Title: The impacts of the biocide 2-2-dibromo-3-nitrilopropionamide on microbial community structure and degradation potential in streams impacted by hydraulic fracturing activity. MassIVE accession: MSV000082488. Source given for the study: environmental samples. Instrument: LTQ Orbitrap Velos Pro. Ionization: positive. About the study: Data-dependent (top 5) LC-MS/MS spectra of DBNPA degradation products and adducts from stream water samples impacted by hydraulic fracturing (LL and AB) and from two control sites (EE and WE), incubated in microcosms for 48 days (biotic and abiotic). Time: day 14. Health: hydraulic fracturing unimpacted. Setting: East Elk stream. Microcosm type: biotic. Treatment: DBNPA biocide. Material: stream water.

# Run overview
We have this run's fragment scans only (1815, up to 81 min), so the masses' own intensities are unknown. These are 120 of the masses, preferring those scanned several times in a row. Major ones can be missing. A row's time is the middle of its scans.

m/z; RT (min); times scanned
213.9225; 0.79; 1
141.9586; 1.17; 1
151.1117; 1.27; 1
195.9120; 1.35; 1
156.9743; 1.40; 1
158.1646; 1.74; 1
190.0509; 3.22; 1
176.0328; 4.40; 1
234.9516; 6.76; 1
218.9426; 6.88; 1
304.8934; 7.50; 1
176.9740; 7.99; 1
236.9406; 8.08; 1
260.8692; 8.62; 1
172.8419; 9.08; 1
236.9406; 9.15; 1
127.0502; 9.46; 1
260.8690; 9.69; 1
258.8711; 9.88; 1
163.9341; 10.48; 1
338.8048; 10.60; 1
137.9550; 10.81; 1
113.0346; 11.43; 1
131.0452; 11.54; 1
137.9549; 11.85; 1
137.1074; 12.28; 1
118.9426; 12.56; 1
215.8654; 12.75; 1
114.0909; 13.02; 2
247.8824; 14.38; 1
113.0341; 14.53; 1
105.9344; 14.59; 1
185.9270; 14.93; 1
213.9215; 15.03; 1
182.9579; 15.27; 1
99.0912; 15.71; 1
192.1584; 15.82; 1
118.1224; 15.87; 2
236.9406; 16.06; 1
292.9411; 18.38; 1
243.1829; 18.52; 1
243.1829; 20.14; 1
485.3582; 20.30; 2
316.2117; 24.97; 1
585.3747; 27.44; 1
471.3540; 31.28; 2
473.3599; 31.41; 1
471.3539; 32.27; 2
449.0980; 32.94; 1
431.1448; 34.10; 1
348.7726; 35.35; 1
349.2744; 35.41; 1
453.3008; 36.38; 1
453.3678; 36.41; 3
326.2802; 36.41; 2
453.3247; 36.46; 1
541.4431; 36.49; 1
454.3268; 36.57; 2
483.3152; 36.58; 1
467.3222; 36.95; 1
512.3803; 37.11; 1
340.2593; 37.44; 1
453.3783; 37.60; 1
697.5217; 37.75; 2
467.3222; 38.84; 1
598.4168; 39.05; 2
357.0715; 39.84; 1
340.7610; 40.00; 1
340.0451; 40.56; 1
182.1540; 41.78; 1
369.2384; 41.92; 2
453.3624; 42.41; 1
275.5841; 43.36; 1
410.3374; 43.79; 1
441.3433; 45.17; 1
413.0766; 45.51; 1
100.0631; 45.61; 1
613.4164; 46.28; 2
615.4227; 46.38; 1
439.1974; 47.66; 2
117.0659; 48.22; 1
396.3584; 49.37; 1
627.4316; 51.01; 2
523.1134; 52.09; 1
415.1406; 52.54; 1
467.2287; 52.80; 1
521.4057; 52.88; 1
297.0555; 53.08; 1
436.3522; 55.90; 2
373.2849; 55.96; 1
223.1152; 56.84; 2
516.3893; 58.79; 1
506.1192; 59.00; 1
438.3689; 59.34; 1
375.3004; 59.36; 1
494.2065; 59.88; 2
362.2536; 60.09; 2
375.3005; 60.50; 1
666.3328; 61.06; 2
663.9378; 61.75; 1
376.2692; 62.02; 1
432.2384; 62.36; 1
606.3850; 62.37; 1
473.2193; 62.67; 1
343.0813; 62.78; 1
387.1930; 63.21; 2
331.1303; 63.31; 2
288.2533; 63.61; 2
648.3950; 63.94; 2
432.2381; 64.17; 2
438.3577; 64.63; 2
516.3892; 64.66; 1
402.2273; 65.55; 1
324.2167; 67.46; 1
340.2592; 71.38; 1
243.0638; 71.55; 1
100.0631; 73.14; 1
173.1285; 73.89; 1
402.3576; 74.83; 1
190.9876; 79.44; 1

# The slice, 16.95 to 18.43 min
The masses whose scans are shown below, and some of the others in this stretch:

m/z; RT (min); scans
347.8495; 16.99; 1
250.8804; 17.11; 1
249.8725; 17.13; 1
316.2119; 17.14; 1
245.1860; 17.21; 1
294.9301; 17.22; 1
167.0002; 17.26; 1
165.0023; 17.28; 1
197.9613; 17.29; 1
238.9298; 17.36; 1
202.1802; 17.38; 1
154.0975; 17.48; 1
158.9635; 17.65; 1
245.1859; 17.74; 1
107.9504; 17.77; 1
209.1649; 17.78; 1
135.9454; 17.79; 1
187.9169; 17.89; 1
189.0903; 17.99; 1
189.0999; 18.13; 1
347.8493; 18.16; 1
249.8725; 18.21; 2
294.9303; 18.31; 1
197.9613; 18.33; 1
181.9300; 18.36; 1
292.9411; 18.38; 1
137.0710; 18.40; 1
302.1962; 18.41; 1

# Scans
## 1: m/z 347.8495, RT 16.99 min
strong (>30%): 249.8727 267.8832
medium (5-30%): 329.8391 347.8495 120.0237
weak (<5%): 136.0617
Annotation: Likely inorganic or metal-containing ion. Confidence 0.80.

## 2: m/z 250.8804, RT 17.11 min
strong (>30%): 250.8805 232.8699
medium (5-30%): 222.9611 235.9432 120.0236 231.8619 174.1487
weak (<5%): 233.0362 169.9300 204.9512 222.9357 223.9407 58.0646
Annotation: Likely inorganic or metal-containing ion. Confidence 0.80.

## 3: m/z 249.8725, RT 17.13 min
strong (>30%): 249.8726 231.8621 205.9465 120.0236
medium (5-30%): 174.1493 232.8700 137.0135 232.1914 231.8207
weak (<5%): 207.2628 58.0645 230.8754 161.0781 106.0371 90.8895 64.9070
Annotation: Likely inorganic or metal-containing ion. Confidence 0.80.

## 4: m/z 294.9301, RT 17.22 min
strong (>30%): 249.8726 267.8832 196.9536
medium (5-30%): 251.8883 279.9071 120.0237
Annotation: Likely inorganic or metal-containing ion. Confidence 0.80.

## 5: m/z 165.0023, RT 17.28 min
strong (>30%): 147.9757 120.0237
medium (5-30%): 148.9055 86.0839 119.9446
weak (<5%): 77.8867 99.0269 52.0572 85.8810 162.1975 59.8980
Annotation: Neutral losses: NH3 to 147.9757. Assigned ions: 147.9757 C4H7BrN+, 119.9446 C2H3BrN+. Ion formula probably C4H10BrN2+. Confidence 0.60.

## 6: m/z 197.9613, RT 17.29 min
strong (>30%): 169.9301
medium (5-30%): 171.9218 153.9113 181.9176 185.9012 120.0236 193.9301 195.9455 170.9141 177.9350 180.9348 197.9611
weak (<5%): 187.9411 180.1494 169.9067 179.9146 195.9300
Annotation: Likely inorganic or metal-containing ion. Confidence 0.80.

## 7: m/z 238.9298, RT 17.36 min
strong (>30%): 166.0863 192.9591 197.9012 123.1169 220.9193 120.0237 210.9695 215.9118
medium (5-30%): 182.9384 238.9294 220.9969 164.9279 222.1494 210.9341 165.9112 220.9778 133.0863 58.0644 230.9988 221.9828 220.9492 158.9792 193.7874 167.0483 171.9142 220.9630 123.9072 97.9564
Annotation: Likely inorganic or metal-containing ion. Confidence 0.80.

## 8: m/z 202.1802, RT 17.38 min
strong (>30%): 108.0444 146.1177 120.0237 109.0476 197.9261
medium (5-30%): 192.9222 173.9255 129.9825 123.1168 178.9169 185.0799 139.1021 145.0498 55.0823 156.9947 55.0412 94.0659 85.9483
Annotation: Neutral losses: C4H8 to 146.1177. Peaks explained: 146.1177 C7H16NO2+, 123.1168 C9H15+. The ion is C11H24NO2+.

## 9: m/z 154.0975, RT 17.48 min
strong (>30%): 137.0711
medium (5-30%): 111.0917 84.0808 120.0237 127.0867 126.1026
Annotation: Assigned ions: 137.0711 C7H9N2O+, 111.0917 C6H11N2+. The ion is C7H12N3O+. Confidence 1.00.

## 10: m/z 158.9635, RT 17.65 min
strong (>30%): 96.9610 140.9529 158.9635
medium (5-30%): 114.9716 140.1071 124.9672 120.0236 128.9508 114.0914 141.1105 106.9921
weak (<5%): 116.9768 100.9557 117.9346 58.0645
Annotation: Likely salt cluster ion. Confidence 0.80.

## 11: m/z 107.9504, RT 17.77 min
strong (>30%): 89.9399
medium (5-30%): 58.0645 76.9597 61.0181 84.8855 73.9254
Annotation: Neutral losses: H2O to 89.9399. No formula scored well. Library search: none.

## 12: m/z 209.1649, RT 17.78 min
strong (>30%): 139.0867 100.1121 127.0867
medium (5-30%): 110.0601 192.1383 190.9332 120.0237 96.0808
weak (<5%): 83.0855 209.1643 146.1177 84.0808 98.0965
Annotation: Assigned product ions: 139.0867 C7H11N2O+, 127.0867 C6H11N2O+, 100.1121 C6H14N+. The ion is C12H21N2O+. Confidence 1.00.

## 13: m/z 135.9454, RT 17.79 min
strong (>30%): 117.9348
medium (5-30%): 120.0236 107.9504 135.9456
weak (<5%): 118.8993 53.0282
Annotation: Likely inorganic or metal-containing ion. Confidence 0.80.

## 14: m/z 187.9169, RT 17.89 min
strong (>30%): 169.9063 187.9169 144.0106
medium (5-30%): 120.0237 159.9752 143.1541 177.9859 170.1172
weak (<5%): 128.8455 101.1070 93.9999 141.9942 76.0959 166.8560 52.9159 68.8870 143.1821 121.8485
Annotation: Neutral losses: H2O to 169.9063. No formula scored well. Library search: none.

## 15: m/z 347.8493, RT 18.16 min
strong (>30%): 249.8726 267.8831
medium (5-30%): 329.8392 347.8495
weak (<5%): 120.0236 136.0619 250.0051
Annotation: Likely inorganic or metal-containing ion. Confidence 0.80.

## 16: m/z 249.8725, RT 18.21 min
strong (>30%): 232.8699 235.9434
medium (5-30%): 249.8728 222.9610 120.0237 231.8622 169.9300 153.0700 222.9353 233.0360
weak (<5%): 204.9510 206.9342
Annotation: Likely inorganic or metal-containing ion. Confidence 0.80.

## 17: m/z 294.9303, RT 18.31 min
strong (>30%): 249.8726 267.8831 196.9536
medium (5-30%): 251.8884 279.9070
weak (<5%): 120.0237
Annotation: Likely inorganic or metal-containing ion. Confidence 0.80.

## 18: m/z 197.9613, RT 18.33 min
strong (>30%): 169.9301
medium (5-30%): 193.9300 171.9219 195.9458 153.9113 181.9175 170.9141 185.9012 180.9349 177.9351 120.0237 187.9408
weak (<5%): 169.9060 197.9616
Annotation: Likely inorganic or metal-containing ion. Confidence 0.80.

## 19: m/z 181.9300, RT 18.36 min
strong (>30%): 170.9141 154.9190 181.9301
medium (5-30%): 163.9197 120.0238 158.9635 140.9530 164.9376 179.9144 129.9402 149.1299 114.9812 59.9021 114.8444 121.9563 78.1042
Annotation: Likely inorganic or metal-containing ion. Confidence 0.80.

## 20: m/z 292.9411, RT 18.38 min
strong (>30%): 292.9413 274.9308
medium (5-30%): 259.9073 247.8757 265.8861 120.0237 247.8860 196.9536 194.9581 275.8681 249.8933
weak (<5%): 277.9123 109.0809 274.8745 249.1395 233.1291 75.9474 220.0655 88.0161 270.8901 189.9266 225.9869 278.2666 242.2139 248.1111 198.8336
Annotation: Likely inorganic or metal-containing ion. Confidence 0.80.

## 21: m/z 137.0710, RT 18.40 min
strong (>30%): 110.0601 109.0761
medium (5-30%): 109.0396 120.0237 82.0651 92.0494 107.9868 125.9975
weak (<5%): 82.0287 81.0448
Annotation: The ion is C7H9N2O+. Confidence 1.00.

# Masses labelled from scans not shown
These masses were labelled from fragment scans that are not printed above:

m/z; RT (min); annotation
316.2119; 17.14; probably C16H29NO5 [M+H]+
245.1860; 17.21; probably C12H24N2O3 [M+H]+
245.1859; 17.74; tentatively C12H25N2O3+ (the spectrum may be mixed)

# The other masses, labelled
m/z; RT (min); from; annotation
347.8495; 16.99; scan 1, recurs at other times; probably an inorganic or metal-containing ion (perhaps background, or a peak's tail)
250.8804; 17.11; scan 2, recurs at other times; probably an inorganic or metal-containing ion (perhaps background, or a peak's tail)
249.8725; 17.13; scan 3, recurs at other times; probably an inorganic or metal-containing ion (perhaps background, or a peak's tail)
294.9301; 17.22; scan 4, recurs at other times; probably an inorganic or metal-containing ion (perhaps background, or a peak's tail)
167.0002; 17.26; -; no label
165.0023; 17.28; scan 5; tentatively C4H10BrN2+
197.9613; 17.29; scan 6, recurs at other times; probably an inorganic or metal-containing ion (perhaps background, or a peak's tail)
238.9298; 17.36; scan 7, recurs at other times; probably an inorganic or metal-containing ion (perhaps background, or a peak's tail)
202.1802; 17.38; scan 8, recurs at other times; probably C11H24NO2+ (perhaps background, or a peak's tail)
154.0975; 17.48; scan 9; C7H12N3O+
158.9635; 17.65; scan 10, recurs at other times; probably a salt cluster ion (perhaps background, or a peak's tail)
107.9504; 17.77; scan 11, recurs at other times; no label (perhaps background, or a peak's tail)
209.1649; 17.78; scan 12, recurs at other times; C12H21N2O+ (perhaps background, or a peak's tail)
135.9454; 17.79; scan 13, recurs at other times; probably an inorganic or metal-containing ion (perhaps background, or a peak's tail)
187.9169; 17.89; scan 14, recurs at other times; no label (perhaps background, or a peak's tail)
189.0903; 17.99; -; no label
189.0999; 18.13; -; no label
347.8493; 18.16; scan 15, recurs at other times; probably an inorganic or metal-containing ion (perhaps background, or a peak's tail)
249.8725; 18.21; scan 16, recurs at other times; probably an inorganic or metal-containing ion (perhaps background, or a peak's tail)
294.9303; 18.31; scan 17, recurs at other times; probably an inorganic or metal-containing ion (perhaps background, or a peak's tail)
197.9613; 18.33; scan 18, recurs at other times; probably an inorganic or metal-containing ion (perhaps background, or a peak's tail)
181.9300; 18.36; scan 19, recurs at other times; probably an inorganic or metal-containing ion (perhaps background, or a peak's tail)
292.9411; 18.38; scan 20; probably an inorganic or metal-containing ion
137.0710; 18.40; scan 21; C7H9N2O+
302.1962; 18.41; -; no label